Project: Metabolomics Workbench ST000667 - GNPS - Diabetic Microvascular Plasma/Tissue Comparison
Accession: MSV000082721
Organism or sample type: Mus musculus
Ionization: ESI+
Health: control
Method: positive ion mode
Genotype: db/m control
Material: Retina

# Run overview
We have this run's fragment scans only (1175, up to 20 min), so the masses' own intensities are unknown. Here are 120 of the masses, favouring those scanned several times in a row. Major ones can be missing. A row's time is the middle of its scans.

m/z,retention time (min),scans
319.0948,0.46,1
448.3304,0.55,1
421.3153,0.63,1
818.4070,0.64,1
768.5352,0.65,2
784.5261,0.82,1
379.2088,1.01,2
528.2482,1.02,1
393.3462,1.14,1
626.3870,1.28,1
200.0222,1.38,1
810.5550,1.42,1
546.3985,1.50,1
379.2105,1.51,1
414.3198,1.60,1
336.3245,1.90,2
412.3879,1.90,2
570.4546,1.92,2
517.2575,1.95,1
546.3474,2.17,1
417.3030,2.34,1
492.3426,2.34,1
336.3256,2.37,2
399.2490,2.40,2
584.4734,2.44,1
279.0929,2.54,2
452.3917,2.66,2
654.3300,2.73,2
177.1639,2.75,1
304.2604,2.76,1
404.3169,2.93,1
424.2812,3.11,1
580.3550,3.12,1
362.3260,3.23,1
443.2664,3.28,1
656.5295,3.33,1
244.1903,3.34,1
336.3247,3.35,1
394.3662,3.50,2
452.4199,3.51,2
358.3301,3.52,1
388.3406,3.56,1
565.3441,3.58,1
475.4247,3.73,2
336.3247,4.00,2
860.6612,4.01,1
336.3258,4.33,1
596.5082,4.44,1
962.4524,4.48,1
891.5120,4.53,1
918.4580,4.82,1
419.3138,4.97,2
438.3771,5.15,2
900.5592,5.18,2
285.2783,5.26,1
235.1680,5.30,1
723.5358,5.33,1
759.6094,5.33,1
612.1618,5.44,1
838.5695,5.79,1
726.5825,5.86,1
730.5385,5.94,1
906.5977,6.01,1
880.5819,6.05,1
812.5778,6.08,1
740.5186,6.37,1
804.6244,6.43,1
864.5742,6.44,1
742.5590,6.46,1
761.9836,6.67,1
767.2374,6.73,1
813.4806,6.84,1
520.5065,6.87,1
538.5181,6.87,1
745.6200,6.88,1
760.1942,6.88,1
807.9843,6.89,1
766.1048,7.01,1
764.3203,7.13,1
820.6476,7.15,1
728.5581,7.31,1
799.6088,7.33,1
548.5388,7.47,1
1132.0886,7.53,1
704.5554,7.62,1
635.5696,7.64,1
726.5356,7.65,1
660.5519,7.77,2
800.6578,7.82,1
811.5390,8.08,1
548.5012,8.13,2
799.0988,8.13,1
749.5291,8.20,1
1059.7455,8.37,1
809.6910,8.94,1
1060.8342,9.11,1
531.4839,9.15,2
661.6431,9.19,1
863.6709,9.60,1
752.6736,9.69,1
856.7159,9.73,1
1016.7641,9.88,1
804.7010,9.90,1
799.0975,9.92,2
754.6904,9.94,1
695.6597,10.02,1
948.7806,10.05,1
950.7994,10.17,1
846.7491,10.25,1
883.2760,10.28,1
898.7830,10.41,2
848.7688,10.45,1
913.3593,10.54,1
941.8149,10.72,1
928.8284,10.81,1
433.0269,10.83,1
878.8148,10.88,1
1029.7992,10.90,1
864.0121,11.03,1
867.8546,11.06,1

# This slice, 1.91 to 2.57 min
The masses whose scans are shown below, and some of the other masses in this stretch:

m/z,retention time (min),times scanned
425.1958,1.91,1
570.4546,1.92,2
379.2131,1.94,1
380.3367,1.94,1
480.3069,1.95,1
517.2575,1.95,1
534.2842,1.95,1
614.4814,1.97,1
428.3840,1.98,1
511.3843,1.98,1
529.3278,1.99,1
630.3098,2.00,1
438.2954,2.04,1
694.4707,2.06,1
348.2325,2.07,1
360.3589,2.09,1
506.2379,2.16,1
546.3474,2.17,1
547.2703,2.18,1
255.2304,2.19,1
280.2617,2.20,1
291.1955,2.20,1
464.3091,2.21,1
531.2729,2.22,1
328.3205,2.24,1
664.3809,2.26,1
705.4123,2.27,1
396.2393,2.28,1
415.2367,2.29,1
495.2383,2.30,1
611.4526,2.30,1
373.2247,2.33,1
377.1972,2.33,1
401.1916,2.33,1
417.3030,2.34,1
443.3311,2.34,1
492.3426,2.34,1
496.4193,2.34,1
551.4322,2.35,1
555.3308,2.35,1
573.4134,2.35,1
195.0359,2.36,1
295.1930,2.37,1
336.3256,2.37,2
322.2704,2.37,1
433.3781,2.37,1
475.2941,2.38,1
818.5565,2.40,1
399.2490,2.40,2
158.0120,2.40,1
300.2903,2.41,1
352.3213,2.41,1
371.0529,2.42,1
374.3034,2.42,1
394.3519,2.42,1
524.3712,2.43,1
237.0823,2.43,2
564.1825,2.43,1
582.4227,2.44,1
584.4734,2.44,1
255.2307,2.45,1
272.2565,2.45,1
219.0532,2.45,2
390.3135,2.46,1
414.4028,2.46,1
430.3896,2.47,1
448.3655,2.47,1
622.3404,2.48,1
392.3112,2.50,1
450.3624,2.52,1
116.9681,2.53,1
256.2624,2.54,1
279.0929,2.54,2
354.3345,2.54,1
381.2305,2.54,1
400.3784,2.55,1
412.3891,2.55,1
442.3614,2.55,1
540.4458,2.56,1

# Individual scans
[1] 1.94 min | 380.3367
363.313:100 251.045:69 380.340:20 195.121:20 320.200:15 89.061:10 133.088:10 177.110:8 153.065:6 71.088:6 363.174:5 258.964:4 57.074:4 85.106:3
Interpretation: Tentatively 3,6,9,12-Tetraoxatetracosan-1-ol, CCCCCCCCCCCCOCCOCCOCCOCCO or a related isomer (C20H42O5, [M+NH4]+). (p = 0.66). Class: Organooxygen compounds. A better scan would help confirm this.
Fragment ions:
195.121 C8H19O5+
363.313 C20H43O5+ (NH3 lost)
380.340 C20H46NO5+ precursor

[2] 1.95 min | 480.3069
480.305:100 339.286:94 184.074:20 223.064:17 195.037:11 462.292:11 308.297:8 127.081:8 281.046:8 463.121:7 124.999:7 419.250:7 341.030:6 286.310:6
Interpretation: Composition C23H47NO7P+; not identified further.

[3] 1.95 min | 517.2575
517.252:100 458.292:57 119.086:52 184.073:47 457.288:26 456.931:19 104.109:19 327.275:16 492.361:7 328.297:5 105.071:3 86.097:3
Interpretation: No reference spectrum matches. No formula scored well. By mass alone: 119.086 C9H11+, 105.071 C8H9+.

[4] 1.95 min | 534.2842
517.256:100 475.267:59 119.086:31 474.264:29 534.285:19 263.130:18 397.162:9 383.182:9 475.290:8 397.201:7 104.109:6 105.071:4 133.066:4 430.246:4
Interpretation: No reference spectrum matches. No formula scored well. Mass differences fit C2H4O2 to 474.264. By mass alone: 119.086 C9H11+.

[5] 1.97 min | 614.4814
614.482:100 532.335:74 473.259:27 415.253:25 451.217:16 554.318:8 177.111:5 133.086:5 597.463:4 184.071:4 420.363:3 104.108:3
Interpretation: Ion formula probably C31H68NO10+. A better scan would help confirm this.

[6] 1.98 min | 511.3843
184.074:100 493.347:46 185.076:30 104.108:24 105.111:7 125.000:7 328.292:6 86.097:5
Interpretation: C25H56N2O6P+; most likely C25H52NO6P as [M+NH4]+. No structure assigned. (p = 0.75). Class: Glycerophospholipids.
Fragment ions:
86.097 C5H12N+
104.108 C5H14NO+
125.000 C2H6O4P+
184.074 C5H15NO4P+

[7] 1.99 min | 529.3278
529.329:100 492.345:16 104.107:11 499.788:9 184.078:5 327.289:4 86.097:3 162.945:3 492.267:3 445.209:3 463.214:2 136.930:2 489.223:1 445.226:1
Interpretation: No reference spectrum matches. No formula scored well. By mass alone: 104.107 C5H14NO+, 86.097 C5H12N+. Often a marker: 104.107 (choline), 86.097 (leucine or isoleucine immonium); isomers are possible.

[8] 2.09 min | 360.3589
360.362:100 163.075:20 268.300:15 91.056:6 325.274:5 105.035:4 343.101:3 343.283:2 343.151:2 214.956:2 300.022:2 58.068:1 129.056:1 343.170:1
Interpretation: Composition C25H46N+; not identified further.

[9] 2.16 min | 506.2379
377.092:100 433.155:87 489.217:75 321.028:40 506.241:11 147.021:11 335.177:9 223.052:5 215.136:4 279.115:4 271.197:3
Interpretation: C23H42NO7P2+; most likely C23H38O7P2 as [M+NH4]+. No structure assigned. (p = 0.81).
Fragment ions:
147.021 C5H8O3P+
223.052 C11H12O3P+
279.115 C15H20O3P+
321.028 C11H15O7P2+
377.092 C15H23O7P2+
433.155 C19H31O7P2+ (C4H11N lost)
489.217 C23H39O7P2+ (NH3 lost)
506.241 C23H42NO7P2+ precursor
Structure candidates for C23H38O7P2 [M+NH4]+, most likely first:
0.18 CC(C)(C)c1cc(C(C)(C)C)c(OP2OCC3(CO2)COP(=O)(O)OC3)c(C(C)(C)C)c1 (in silico)
0.82 other

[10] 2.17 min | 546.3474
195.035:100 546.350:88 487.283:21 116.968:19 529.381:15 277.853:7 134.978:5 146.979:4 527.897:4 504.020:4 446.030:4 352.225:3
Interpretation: Ion formula probably C26H54NNaO7P+. A better scan would help confirm this.

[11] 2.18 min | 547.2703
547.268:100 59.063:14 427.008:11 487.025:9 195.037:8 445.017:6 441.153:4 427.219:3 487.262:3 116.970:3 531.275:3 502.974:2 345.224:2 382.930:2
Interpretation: Ion formula probably C25H45N2O7P2+. This ion alone may not settle the call.

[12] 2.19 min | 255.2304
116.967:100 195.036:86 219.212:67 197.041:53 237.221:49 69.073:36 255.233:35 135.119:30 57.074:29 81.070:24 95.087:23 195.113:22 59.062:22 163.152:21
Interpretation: Composition C16H31O2+; not identified further. Much of the strong signal is not assigned to this ion.

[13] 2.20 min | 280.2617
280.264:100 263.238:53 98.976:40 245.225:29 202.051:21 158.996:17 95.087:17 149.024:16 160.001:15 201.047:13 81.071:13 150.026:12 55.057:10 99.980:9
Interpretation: Composition C18H34NO+; not identified further.

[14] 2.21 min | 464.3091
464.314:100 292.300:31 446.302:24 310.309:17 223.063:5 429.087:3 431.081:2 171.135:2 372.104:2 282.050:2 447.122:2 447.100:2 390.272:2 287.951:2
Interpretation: A weak lead: LPE O-18:2, C23H46NO6P, [M+H]+. A better scan would help confirm this. (p = 0.68).
Fragment ions:
292.300 C20H38N+
310.309 C20H40NO+
446.302 C23H45NO5P+ (H2O lost)
464.314 C23H47NO6P+ precursor

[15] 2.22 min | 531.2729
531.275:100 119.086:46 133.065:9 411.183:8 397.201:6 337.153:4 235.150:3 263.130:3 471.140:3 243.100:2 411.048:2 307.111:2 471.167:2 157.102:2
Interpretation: Ion formula probably C33H39O6+. This ion alone may not settle the call. (p = 0.81).
Fragment ions:
119.086 C9H11+
133.065 C9H9O+
243.100 C15H15O3+
263.130 C15H19O4+
397.201 C24H29O5+
531.275 C33H39O6+ precursor

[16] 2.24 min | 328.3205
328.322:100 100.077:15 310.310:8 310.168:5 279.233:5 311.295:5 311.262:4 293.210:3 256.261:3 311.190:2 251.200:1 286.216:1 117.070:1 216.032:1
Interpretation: C20H42NO2+; most likely C20H41NO2 as [M+H]+. No structure assigned.

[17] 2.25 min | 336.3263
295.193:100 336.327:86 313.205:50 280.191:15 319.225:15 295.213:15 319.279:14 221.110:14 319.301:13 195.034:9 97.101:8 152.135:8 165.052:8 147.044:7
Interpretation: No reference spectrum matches. No formula scored well. Mass differences fit NH3 to 319.301. By mass alone: 97.101 C7H13+.

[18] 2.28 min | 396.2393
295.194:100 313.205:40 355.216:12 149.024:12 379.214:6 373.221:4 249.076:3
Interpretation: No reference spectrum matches. Tentative formulas, best first: C18H38NO6S+ 0.38; C21H34NO6+ 0.15; C21H35ClN3O2+ 0.10.

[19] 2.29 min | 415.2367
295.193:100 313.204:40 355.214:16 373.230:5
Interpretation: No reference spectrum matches. Tentative formulas, best first: C18H41O6P2+ 0.17.

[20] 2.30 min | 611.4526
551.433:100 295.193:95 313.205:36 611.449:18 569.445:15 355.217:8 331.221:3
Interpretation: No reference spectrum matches. No formula scored well. Mass differences fit C2H2O to 569.445, C2H4O2 to 551.433.

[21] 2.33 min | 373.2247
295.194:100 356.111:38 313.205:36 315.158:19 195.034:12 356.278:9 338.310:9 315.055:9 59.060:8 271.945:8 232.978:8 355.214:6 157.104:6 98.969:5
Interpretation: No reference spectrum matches. No formula scored well. Mass differences fit C2H4O2 to 313.205. By mass alone: 59.060 C2H7N2+.

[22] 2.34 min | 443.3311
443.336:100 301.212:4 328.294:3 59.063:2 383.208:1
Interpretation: Ion formula probably C23H48NaO6+. This ion alone may not settle the call.

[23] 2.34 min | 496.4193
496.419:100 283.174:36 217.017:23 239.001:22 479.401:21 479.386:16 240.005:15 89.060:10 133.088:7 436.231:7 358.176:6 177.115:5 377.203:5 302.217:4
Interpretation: Ion formula probably C26H58NO7+. A better scan would help confirm this.

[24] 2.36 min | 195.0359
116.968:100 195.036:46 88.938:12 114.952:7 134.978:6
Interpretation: Likely inorganic or metal-containing ion. (p = 0.80)

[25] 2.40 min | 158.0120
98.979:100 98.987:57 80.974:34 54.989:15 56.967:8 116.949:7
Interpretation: Likely inorganic or metal-containing ion. (p = 0.80)

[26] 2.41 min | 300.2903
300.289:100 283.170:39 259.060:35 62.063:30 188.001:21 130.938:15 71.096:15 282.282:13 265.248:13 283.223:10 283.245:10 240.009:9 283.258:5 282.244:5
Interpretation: Composition C18H38NO2+; not identified further. A better scan would help confirm this. Much of the strong signal is not assigned to this ion.

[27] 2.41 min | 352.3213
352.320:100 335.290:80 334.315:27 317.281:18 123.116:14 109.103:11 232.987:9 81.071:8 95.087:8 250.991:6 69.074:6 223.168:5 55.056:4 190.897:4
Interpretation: Ion formula probably C22H42NO2+.

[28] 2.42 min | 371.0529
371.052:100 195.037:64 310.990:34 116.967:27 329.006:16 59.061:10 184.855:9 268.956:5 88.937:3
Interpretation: Likely metal adduct ion. (p = 0.78)

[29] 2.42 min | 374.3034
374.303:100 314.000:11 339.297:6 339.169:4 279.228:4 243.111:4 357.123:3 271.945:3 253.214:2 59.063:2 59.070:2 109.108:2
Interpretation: Composition C22H41NNaO2+; not identified further. This ion alone may not settle the call.

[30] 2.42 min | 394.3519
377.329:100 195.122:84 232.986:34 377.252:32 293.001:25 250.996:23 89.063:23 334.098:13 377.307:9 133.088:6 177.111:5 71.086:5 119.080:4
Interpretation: Ion formula probably C21H48NO5+. This spectrum alone may not be enough to confirm it.

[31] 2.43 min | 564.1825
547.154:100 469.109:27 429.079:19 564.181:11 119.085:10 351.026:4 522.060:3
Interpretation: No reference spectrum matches. Tentative formulas, best first: C25H30N3O12+ 0.20; C26H34N3O7S2+ 0.14. By mass alone: 119.085 C9H11+.

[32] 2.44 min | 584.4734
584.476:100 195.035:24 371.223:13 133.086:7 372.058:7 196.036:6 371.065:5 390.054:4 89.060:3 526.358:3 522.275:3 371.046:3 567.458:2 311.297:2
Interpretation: Composition C30H66NO9+; not identified further. A better scan would help confirm this.

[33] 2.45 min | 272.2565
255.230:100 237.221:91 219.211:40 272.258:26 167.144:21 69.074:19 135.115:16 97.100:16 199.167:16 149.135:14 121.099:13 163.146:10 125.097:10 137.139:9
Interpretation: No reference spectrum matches. Tentative formulas, best first: C16H34NO2+ 0.84. If right, neutral C16H33NO2, [M+H]+. Assuming C16H34NO2+: assigned product ions: 255.230 C16H31O2+, 237.221 C16H29O+, 219.211 C16H27+. Mass differences fit NH3 to 255.230, H2O + NH3 to 237.221.

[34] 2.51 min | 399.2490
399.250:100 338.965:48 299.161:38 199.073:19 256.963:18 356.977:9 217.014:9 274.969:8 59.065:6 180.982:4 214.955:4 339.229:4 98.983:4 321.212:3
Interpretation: Composition C18H40O7P+; not identified further.

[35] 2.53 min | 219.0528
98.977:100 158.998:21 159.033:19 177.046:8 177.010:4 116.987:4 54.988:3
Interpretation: Likely metal adduct ion. (p = 0.60)

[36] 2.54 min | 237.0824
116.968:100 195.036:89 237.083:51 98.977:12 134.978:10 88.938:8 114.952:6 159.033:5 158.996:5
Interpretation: Likely inorganic or metal-containing ion. (p = 0.93)

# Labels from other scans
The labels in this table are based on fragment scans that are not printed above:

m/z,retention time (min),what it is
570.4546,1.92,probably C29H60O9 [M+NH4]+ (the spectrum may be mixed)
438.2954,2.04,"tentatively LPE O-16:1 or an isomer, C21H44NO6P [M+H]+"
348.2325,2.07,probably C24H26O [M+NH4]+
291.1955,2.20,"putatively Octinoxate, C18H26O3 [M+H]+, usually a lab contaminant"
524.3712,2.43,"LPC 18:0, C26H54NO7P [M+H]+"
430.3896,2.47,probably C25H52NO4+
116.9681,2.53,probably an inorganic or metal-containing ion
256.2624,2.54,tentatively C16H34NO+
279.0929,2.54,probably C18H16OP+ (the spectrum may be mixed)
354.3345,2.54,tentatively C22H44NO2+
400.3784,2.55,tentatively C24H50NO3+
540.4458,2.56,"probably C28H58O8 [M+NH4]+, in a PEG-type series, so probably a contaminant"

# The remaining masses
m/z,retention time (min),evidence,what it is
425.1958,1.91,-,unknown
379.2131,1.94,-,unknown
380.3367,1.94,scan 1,"tentatively 3,6,9,12-Tetraoxatetracosan-1-ol or an isomer, C20H42O5 [M+NH4]+, usually a lab contaminant"
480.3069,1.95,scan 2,probably C23H47NO7P+
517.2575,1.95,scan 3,unknown
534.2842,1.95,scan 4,unknown
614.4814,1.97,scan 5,tentatively C31H68NO10+
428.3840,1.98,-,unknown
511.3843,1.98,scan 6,probably C25H52NO6P [M+NH4]+
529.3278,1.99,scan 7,unknown
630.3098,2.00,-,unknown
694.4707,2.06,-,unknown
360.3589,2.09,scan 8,probably C25H46N+
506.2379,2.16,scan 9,probably C23H38O7P2 [M+NH4]+
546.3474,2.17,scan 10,tentatively C26H54NNaO7P+
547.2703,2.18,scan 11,tentatively C25H45N2O7P2+
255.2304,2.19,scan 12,probably C16H31O2+ (the spectrum may be mixed)
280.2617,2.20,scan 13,probably C18H34NO+
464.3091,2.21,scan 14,"tentatively LPE O-18:2, C23H46NO6P [M+H]+"
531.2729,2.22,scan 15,tentatively C33H39O6+
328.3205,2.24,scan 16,probably C20H41NO2 [M+H]+
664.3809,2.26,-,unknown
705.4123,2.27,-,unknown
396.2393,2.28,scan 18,unknown
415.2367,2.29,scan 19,unknown
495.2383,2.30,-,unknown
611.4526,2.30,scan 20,unknown
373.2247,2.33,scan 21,unknown
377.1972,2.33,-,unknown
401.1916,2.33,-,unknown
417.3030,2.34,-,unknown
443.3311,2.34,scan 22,tentatively C23H48NaO6+
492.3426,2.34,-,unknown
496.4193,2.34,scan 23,"tentatively C26H58NO7+, in a PEG-type series, so probably a contaminant"
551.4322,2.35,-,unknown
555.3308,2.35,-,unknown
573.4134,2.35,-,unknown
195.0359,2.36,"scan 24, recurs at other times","probably an inorganic or metal-containing ion (perhaps background, or a peak's tail)"
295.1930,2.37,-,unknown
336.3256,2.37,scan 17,unknown
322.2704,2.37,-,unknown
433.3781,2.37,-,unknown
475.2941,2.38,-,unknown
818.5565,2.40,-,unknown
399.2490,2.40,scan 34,probably C18H40O7P+
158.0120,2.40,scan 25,probably an inorganic or metal-containing ion
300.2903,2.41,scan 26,probably C18H38NO2+ (the spectrum may be mixed)
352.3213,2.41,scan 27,tentatively C22H42NO2+
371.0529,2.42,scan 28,probably a metal adduct ion
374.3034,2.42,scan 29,probably C22H41NNaO2+
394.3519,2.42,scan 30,tentatively C21H48NO5+
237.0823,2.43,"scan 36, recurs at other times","probably an inorganic or metal-containing ion (perhaps background, or a peak's tail)"
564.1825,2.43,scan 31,unknown
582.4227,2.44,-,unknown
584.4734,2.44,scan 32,"probably C30H66NO9+, in a PEG-type series, so probably a contaminant"
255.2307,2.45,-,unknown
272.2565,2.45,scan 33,unknown
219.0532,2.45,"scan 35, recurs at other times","probably a metal adduct ion (perhaps background, or a peak's tail)"
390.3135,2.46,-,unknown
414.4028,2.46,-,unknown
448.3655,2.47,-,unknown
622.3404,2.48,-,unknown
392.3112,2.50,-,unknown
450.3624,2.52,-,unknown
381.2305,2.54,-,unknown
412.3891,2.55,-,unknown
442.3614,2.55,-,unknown